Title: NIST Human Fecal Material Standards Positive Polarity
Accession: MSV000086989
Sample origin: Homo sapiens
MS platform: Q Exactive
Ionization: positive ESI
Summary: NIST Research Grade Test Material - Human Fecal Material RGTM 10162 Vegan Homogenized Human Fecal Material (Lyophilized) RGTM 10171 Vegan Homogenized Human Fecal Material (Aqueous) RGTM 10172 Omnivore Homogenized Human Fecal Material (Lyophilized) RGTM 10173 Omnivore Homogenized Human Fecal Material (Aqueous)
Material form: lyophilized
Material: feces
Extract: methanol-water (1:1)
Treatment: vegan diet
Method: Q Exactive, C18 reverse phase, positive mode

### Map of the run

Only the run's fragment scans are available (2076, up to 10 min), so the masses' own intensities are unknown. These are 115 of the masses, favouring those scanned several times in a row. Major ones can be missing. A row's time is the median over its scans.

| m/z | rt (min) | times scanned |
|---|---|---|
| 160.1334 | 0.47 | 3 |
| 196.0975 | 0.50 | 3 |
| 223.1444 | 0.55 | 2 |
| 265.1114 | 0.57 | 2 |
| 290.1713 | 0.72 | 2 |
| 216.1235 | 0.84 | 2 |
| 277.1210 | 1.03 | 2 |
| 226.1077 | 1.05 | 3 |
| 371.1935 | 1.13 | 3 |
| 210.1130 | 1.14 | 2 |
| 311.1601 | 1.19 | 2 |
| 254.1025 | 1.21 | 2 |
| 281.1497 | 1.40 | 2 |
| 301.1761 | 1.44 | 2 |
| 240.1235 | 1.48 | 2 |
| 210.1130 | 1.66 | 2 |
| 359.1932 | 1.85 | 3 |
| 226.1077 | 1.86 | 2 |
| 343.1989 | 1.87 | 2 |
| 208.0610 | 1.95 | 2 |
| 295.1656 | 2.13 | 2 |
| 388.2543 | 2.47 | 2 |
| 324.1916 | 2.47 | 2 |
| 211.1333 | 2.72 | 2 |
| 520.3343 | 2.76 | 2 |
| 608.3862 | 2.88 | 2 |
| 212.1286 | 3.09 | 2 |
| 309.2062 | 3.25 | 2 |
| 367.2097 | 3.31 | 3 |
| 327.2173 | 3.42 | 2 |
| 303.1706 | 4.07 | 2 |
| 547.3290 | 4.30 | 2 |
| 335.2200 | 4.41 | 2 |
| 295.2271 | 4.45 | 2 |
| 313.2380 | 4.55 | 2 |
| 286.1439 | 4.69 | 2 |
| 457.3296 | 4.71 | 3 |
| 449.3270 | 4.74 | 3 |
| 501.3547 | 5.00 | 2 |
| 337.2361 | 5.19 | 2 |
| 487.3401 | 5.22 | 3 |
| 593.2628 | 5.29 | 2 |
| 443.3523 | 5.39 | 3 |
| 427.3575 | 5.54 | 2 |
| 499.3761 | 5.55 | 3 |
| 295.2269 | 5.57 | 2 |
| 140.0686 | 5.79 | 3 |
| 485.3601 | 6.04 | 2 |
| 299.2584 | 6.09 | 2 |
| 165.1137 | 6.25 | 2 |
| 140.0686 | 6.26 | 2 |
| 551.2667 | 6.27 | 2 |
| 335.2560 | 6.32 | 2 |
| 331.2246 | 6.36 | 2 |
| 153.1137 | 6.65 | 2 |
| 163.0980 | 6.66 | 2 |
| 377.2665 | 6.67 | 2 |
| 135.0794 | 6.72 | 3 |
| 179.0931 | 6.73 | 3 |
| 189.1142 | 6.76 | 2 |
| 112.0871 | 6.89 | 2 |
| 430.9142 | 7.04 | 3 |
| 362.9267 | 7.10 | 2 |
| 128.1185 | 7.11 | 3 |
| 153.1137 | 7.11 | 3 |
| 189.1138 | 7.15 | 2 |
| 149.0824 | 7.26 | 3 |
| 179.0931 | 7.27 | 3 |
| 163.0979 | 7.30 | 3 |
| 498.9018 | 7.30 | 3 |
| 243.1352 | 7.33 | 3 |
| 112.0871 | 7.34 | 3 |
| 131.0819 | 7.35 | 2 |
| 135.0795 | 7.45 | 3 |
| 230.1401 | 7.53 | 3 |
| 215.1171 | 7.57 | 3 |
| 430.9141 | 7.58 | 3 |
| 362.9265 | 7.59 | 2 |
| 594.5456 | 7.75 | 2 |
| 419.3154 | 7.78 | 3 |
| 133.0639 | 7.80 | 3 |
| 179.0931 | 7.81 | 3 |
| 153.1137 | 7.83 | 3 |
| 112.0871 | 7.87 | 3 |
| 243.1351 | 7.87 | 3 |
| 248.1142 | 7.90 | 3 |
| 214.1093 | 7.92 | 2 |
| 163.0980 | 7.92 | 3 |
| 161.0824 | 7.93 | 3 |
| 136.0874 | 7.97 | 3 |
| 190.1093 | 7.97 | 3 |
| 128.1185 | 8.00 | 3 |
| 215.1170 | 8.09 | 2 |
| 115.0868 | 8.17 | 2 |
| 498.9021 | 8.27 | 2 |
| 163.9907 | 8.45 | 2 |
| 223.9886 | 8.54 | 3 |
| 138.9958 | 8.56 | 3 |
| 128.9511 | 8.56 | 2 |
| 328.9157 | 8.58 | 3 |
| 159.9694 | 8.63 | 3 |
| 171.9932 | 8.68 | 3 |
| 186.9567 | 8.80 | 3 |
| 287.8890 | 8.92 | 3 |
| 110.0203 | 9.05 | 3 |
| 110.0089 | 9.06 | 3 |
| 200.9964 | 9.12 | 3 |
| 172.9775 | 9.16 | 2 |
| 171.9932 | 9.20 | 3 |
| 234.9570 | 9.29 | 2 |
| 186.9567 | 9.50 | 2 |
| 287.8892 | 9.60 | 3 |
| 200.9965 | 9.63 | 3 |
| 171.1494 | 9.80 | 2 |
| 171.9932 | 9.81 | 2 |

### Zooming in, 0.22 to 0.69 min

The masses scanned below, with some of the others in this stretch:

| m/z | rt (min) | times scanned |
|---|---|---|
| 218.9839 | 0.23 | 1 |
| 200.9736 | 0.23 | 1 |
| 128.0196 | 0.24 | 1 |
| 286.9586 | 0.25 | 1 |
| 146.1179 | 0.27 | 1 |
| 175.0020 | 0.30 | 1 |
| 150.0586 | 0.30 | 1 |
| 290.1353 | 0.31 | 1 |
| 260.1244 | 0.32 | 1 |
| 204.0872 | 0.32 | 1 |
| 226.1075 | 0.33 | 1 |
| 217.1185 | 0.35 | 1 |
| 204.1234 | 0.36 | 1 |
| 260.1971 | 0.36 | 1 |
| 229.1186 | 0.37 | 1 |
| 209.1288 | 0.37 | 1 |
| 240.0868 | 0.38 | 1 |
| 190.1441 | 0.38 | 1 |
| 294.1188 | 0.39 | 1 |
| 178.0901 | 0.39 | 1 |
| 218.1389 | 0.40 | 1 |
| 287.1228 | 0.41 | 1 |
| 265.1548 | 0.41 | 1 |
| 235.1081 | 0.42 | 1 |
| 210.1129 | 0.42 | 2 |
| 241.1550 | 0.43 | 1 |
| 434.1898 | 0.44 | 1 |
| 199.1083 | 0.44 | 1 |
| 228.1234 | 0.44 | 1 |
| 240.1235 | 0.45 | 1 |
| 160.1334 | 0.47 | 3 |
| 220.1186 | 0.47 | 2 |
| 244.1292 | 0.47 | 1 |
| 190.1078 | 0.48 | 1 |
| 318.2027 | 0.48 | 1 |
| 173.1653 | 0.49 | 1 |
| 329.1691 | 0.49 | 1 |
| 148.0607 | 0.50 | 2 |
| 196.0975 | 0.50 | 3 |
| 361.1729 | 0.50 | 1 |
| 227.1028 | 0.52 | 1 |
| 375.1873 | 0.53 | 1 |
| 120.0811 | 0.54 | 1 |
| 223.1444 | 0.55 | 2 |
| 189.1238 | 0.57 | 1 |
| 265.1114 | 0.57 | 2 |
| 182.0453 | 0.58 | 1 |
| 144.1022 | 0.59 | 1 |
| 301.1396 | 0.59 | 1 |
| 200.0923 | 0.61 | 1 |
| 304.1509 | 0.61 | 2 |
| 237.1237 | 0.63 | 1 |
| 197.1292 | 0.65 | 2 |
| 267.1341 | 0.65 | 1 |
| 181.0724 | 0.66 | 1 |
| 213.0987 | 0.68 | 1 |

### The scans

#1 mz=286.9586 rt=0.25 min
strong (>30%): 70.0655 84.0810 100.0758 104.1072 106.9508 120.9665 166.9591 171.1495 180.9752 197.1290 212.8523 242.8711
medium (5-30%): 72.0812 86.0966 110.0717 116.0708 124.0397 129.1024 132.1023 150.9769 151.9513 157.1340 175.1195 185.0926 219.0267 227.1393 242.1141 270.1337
By mass alone: 86.0966 C5H12N+, 84.0810 C5H10N+, 72.0812 C4H10N+, 70.0655 C4H8N+. Possible markers: 86.0966 (leucine or isoleucine immonium), 84.0810 (lysine or pipecolate immonium), 70.0655 (proline immonium).

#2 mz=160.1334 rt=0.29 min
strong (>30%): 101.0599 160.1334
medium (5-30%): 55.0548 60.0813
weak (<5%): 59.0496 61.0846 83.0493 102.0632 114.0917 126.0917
Fragments: 101.0599 C5H9O2+, 60.0813 C3H10N+, 55.0548 C4H7+. The ion is C8H18NO2+.

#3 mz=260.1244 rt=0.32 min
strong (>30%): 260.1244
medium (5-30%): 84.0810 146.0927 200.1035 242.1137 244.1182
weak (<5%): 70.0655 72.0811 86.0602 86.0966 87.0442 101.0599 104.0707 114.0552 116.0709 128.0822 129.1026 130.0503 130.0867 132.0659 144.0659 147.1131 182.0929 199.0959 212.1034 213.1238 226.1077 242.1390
Assigned ions: 200.1035 C8H14N3O3+, 146.0927 C5H12N3O2+, 84.0810 C5H10N+. The ion is C10H18N3O5+.

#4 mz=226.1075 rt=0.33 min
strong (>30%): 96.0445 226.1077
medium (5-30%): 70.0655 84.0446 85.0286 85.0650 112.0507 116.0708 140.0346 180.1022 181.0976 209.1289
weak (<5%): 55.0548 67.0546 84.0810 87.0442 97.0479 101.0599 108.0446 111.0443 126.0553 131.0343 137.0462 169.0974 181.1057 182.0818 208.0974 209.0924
Assigned ions: 180.1022 C10H14NO2+, 116.0708 C5H10NO2+, 96.0445 C5H6NO+, 85.0650 C5H9O+, 85.0286 C4H5O2+, 84.0446 C4H6NO+. The ion is C11H16NO4+.
Possible structures for C11H15NO4 [M+H]+ (probability): O=C(O)C1CCCN1Cc1ccc(CO)o1: 11%; none of these: 89%

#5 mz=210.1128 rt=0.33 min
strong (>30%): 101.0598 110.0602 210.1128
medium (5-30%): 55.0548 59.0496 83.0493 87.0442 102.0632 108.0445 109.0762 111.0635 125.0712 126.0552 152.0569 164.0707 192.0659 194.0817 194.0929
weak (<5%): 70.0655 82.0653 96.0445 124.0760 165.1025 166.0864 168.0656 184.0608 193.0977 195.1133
Fragments: 110.0602 C6H8NO+, 101.0598 C5H9O2+, 87.0442 C4H7O2+, 55.0548 C4H7+. C11H16NO3+; most likely C11H15NO3 as [M+H]+. No structure assigned.

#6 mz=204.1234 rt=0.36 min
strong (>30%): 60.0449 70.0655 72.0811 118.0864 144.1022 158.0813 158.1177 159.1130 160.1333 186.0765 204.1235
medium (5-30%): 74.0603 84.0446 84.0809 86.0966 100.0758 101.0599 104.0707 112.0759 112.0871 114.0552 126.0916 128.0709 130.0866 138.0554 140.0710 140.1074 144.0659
Assigned product ions: 160.1333 C8H18NO2+, 158.0813 C7H12NO3+, 118.0864 C5H12NO2+, 72.0811 C4H10N+, 70.0655 C4H8N+, 60.0449 C2H6NO+. The ion is C9H18NO4+. Likely class: Carboxylic acids and derivatives.

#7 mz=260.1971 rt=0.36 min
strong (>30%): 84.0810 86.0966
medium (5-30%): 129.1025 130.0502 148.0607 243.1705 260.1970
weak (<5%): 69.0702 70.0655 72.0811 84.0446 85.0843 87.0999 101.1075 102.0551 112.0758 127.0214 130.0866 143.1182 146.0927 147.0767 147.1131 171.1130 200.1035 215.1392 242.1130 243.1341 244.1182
Assigned ions: 86.0966 C5H12N+, 84.0810 C5H10N+. C12H26N3O3+; most likely C12H25N3O3 as [M+H]+. No structure assigned. Likely class: Carboxylic acids and derivatives.
Possible structures for C12H25N3O3 [M+H]+ (probability): isoleucyl-lysine, CCC(C)C(N)C(=O)NC(CCCCN)C(=O)O: 17%; leucyllysine, CC(C)CC(N)C(=O)NC(CCCCN)C(=O)O: 10%; H-Lys-Leu-OH, CC(C)CC(NC(=O)C(N)CCCCN)C(=O)O: 4%; Lysyl-Isoleucine, CCC(C)C(NC(=O)C(N)CCCCN)C(=O)O: 4%; none of these: 65%

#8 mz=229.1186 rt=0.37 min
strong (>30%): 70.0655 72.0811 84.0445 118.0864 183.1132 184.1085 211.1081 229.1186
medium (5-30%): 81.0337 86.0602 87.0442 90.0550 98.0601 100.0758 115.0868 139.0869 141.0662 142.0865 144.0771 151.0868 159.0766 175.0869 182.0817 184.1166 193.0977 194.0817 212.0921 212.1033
Assigned ions: 183.1132 C9H15N2O2+, 84.0445 C4H6NO+, 72.0811 C4H10N+. C10H17N2O4+; most likely C10H16N2O4 as [M+H]+. No structure assigned.
Possible structures for C10H16N2O4 [M+H]+ (probability): Pyroglutamylvaline, CC(C)C(NC(=O)C1CCC(=O)N1)C(=O)O: 19%; 3-(3,6-dioxo-5-propan-2-ylpiperazin-2-yl)propanoic acid, CC(C)C1NC(=O)C(CCC(=O)O)NC1=O: 3%; none of these: 78%

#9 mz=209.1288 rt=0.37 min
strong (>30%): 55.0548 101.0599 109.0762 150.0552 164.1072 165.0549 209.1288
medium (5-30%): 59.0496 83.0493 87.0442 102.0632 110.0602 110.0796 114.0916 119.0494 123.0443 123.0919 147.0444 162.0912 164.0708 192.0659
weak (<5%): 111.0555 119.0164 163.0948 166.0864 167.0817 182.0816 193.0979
Assigned ions: 109.0762 C6H9N2+, 101.0599 C5H9O2+. The ion is C11H17N2O2+.

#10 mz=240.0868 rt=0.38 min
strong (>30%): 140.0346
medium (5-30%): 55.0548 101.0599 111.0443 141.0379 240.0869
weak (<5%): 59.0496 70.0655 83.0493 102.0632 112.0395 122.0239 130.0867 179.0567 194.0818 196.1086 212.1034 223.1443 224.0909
Fragment formulas: 140.0346 C6H6NO3+, 122.0239 C6H4NO2+, 111.0443 C6H7O2+, 101.0599 C5H9O2+, 83.0493 C5H7O+, 55.0548 C4H7+. C11H14NO5+; most likely C11H13NO5 as [M+H]+. No structure assigned. Likely class: Pyridines and derivatives.

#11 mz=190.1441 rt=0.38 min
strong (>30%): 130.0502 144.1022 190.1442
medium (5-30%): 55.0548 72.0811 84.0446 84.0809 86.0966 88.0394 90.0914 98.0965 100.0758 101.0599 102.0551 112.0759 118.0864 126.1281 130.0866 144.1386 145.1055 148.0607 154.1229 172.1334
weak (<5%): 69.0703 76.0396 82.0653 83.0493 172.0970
Assigned ions: 154.1229 C9H16NO+, 144.1022 C7H14NO2+, 101.0599 C5H9O2+. C9H20NO3+; most likely C9H19NO3 as [M+H]+. No structure assigned.

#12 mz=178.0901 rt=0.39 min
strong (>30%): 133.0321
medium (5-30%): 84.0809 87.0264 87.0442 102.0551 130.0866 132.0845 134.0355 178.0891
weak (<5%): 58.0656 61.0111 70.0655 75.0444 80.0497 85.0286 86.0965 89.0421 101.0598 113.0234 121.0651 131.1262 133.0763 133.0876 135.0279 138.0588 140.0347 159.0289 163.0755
Assigned ions: 133.0321 C5H9O2S+, 132.0845 C6H14NS+, 130.0866 C6H12NO2+, 102.0551 C4H8NO2+, 87.0442 C4H7O2+, 84.0809 C5H10N+. C7H16NO2S+; most likely C7H15NO2S as [M+H]+. No structure assigned.
Possible structures for C7H15NO2S [M+H]+ (probability): 2-(dimethylamino)-4-methylsulfanylbutanoic acid, CSCCC(C(=O)O)N(C)C: 35%; 2-(ethylamino)-4-methylsulfanylbutanoic acid, CCNC(CCSC)C(=O)O: 6%; none of these: 59%

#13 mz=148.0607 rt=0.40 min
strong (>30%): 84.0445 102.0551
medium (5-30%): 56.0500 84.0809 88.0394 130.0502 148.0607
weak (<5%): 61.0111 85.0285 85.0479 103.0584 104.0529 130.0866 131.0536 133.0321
The precursor loses CH2O2 (formic acid (or H2O + CO)) to 102.0551. Neutral formula C5H9NO4 ([M+H]+); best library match glutamic acid, SMILES NC(CCC(=O)O)C(=O)O.

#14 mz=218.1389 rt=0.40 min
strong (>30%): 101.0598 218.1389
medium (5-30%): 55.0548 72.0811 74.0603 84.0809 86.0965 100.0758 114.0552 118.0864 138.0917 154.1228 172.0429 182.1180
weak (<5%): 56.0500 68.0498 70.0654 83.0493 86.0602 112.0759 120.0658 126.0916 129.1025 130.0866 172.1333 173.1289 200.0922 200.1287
Fragments: 182.1180 C10H16NO2+, 118.0864 C5H12NO2+, 101.0598 C5H9O2+, 74.0603 C3H8NO+. The ion is C10H20NO4+.

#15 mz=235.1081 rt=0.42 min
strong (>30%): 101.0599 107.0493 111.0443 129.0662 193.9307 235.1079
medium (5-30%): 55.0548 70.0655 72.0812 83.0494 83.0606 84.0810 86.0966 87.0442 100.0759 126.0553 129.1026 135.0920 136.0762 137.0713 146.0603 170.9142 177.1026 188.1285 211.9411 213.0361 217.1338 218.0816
Fragment formulas: 129.0662 C5H9N2O2+, 111.0443 C6H7O2+, 107.0493 C7H7O+, 101.0599 C5H9O2+. [M+H]+ of C12H14N2O3; best candidate, uncertain: Cyclopentobarbital, C=CCC1(C2C=CCC2)C(=O)NC(=O)NC1=O.
Possible structures for C12H14N2O3 [M+H]+ (probability): Cyclopentobarbital, C=CCC1(C2C=CCC2)C(=O)NC(=O)NC1=O: 58%; none of these: 42%

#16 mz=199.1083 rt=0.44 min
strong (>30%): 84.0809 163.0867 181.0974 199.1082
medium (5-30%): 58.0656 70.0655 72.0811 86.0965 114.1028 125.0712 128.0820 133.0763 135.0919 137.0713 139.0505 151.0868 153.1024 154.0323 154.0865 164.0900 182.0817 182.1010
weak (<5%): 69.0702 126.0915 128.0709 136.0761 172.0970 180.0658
Assigned product ions: 181.0974 C9H13N2O2+, 163.0867 C9H11N2O+. C9H15N2O3+; most likely C9H14N2O3 as [M+H]+. No structure assigned.
Possible structures for C9H14N2O3 [M+H]+ (probability): 2-Methyl-3-(2',3',4'-trihydroxybutyl)pyrazine, Cc1nccnc1CC(O)C(O)CO: 8%; 4-(6-methylpyrazin-2-yl)butane-1,2,3-triol, Cc1cncc(CC(O)C(O)CO)n1: 4%; none of these: 88%

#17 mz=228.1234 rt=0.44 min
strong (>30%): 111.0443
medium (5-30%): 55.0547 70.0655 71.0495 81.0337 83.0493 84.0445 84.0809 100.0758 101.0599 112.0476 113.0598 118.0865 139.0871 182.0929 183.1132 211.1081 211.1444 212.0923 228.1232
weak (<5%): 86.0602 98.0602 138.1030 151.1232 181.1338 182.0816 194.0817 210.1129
Fragments: 118.0865 C5H12NO2+, 111.0443 C6H7O2+. C11H18NO4+; most likely C11H17NO4 as [M+H]+. No structure assigned.

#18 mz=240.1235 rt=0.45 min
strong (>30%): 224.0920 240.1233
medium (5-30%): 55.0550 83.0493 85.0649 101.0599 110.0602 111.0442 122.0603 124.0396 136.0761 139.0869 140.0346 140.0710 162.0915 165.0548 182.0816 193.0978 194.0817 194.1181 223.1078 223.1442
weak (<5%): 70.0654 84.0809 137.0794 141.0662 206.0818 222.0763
Fragment formulas: 224.0920 C11H14NO4+, 140.0346 C6H6NO3+. C12H18NO4+; most likely C12H17NO4 as [M+H]+. No structure assigned.

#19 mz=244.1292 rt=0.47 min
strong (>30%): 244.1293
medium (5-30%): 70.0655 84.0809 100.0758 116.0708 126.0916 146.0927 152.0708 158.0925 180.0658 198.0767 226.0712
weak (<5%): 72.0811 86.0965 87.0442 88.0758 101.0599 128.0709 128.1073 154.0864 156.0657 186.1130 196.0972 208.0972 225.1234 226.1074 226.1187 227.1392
Assigned product ions: 198.0767 C9H12NO4+, 152.0708 C8H10NO2+, 146.0927 C5H12N3O2+, 126.0916 C7H12NO+, 100.0758 C5H10NO+, 70.0655 C4H8N+. The ion is C10H18N3O4+.

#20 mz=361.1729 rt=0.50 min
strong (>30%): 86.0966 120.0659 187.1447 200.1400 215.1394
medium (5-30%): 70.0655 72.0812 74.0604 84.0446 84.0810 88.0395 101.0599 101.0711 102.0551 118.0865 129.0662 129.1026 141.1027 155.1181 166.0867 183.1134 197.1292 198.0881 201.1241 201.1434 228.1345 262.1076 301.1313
Assigned ions: 215.1394 C10H19N2O3+, 200.1400 C9H18N3O2+, 197.1292 C10H17N2O2+, 187.1447 C9H19N2O2+, 120.0659 C4H10NO3+, 86.0966 C5H12N+. C14H25N4O7+; most likely C14H24N4O7 as [M+H]+. No structure assigned.

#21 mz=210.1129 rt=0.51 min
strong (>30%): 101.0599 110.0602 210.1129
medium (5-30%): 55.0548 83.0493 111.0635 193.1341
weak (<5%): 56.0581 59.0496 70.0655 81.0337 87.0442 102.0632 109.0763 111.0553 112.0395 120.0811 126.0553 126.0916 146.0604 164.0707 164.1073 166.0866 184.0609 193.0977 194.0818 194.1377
Appears at about the same time as scan 17, and the two masses fit one molecule, C11H17NO4, as [M+H]+ there and [M+H-H2O]+ here. So this ion is probably C11H16NO3+.
Possible structures for C11H15NO3 [M+H]+ (probability): 5-(4-methyl-2-oxo-1-pyridinyl)pentanoic acid, Cc1ccn(CCCCC(=O)O)c(=O)c1: 6%; 5-(3-methyl-2-oxo-1-pyridinyl)pentanoic acid, Cc1cccn(CCCCC(=O)O)c1=O: 4%; none of these: 90%

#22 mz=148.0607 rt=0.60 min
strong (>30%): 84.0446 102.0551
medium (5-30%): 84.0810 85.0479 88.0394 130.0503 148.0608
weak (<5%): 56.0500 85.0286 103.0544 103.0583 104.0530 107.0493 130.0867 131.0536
Peaks explained: 130.0503 C5H8NO3+, 102.0551 C4H8NO2+, 85.0286 C4H5O2+, 84.0446 C4H6NO+, 56.0500 C3H6N+. Level 2: glutamic acid | C5H9NO4 | [M+H]+ | NC(CCC(=O)O)C(=O)O

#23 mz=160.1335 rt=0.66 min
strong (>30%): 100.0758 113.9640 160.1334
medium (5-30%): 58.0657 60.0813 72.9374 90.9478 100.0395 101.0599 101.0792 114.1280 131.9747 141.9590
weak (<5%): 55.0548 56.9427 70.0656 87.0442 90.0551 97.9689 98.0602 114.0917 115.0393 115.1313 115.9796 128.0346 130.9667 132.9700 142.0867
The ion is C8H18NO2+.

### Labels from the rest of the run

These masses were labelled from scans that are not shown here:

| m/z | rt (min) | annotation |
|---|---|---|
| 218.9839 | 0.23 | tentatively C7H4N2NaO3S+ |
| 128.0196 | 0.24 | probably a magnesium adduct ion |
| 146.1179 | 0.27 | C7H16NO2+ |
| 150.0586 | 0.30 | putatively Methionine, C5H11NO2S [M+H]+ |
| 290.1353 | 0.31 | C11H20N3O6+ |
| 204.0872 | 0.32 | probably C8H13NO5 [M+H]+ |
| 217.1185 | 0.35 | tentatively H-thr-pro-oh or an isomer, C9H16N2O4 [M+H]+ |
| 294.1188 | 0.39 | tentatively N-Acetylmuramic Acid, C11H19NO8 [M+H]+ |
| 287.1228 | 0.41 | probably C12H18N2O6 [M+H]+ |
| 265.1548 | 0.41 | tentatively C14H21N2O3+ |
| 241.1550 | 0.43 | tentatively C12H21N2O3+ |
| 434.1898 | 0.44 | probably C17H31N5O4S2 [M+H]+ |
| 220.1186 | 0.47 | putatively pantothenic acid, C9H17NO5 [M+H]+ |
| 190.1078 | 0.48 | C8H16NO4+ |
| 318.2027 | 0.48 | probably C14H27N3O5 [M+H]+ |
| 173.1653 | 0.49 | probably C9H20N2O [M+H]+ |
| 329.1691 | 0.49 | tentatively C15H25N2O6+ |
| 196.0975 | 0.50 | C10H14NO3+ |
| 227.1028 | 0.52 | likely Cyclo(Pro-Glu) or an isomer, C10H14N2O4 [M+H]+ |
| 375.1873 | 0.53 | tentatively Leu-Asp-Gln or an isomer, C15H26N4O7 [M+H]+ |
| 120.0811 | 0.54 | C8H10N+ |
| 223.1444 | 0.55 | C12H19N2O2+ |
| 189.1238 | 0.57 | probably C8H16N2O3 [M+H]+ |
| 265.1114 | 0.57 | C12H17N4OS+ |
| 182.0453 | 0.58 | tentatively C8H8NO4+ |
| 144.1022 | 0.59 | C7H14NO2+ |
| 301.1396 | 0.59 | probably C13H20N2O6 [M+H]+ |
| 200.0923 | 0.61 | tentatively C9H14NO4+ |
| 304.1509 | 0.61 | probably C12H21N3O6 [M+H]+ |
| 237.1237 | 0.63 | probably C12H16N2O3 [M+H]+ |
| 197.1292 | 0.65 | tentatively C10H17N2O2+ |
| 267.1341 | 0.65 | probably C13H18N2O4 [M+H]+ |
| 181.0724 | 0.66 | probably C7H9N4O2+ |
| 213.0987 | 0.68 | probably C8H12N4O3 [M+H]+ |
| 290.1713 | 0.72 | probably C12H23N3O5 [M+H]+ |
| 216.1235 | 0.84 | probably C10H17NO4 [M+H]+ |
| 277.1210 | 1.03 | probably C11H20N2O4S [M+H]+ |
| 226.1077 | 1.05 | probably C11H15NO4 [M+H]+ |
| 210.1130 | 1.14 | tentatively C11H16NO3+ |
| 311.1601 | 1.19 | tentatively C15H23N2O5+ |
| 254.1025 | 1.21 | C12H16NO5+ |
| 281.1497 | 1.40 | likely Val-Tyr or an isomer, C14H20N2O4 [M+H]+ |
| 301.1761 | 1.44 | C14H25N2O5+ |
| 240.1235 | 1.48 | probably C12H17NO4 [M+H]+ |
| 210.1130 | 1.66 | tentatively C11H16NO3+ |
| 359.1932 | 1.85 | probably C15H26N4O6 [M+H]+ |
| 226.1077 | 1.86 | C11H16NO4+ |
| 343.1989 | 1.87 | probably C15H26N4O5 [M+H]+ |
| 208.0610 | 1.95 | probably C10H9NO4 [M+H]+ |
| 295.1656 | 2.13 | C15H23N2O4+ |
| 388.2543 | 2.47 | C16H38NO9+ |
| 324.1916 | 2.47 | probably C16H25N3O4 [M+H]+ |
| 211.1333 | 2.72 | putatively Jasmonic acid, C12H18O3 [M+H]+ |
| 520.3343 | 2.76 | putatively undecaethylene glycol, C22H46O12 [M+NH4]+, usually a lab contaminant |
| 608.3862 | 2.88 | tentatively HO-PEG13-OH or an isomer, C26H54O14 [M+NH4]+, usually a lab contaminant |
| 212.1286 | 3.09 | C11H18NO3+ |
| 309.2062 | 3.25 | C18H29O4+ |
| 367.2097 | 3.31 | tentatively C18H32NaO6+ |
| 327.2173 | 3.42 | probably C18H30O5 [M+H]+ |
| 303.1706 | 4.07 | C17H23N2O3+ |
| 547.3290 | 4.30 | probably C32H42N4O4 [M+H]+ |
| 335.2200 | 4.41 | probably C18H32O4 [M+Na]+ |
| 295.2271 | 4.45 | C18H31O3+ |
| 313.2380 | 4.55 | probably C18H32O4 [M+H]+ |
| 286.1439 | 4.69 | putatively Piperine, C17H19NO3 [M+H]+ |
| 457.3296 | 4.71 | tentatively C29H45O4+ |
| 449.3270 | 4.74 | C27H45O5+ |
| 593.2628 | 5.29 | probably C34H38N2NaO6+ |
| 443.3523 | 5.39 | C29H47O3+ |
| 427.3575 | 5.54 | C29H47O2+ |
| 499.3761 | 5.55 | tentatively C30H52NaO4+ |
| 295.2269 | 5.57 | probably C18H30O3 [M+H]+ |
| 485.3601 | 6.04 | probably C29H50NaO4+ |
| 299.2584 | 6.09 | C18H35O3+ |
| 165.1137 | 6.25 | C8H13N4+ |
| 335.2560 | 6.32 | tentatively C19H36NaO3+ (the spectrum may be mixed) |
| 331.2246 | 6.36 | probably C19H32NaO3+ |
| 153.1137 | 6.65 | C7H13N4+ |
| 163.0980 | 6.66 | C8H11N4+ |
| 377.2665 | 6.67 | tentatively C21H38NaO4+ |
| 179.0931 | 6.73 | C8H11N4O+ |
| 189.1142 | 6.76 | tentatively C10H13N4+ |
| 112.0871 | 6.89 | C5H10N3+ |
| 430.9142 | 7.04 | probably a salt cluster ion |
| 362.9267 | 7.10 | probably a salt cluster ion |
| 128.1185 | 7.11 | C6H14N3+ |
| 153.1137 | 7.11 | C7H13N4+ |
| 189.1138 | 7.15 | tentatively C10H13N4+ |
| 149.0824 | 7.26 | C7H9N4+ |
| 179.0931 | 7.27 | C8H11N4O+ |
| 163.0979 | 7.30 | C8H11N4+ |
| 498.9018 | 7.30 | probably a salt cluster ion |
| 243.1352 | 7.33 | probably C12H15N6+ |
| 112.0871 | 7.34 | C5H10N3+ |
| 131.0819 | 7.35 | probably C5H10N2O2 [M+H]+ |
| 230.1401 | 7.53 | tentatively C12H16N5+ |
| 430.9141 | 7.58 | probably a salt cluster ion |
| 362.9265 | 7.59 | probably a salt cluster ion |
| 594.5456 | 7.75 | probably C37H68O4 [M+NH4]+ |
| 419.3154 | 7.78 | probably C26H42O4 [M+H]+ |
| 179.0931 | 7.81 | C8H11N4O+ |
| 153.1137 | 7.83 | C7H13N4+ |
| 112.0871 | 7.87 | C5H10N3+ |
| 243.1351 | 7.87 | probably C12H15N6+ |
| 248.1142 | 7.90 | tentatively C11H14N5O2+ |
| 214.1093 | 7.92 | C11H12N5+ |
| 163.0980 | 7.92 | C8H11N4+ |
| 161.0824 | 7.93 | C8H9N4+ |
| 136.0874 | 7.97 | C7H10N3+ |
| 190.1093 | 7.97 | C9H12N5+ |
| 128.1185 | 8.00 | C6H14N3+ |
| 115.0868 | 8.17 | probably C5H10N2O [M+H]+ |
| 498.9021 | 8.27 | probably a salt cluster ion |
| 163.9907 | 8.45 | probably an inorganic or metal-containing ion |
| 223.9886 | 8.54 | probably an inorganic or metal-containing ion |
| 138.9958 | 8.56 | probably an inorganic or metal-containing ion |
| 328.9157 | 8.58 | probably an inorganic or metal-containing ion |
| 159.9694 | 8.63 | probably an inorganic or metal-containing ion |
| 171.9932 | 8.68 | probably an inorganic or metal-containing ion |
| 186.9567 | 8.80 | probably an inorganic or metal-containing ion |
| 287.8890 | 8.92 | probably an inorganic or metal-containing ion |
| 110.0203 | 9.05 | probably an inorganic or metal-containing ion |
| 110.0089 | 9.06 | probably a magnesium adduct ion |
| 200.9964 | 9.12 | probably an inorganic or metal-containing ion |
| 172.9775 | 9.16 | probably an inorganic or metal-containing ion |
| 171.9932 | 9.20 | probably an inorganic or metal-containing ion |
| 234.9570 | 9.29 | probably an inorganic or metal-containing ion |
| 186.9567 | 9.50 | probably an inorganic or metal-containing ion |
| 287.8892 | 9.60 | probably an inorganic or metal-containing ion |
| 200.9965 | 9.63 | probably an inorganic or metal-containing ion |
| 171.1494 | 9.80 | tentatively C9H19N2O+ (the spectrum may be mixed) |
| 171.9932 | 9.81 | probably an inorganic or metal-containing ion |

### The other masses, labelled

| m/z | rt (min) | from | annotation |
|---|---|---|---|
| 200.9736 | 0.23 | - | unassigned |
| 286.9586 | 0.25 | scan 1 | unassigned |
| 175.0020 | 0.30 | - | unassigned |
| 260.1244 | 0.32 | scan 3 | C10H18N3O5+ |
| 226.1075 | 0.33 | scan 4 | C11H16NO4+ |
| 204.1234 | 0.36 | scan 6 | C9H18NO4+ |
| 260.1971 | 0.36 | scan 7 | probably C12H25N3O3 [M+H]+ |
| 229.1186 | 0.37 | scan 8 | probably C10H16N2O4 [M+H]+ |
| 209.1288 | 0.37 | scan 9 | C11H17N2O2+ |
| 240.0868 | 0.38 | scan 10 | probably C11H13NO5 [M+H]+ |
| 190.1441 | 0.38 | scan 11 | probably C9H19NO3 [M+H]+ |
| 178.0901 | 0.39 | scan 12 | probably C7H15NO2S [M+H]+ |
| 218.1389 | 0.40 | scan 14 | C10H20NO4+ |
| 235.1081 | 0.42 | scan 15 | tentatively Cyclopentobarbital, C12H14N2O3 [M+H]+ |
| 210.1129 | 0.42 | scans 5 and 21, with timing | probably [M+H-H2O]+ of the molecule that gives 228.1234 (C11H17NO4) |
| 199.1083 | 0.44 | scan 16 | probably C9H14N2O3 [M+H]+ |
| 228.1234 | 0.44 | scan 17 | probably C11H17NO4 [M+H]+ |
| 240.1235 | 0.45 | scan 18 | probably C12H17NO4 [M+H]+ |
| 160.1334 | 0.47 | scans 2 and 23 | C8H18NO2+ |
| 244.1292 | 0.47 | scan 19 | C10H18N3O4+ |
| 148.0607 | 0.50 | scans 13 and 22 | putatively glutamic acid, C5H9NO4 [M+H]+ |
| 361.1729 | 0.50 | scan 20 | probably C14H24N4O7 [M+H]+ |
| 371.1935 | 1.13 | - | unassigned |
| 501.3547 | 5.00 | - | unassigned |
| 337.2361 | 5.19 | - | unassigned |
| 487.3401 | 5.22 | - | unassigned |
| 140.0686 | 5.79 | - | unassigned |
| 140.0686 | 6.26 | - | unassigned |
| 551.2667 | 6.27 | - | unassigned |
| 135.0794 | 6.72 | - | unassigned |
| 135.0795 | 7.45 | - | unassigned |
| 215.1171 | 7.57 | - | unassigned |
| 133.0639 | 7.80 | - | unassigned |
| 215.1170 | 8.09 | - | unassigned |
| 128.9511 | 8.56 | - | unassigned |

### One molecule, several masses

- At 0.44 min, 2 masses probably come from one molecule, C11H17NO4: 228.1234 [M+H]+ and 210.1129 [M+H-H2O]+.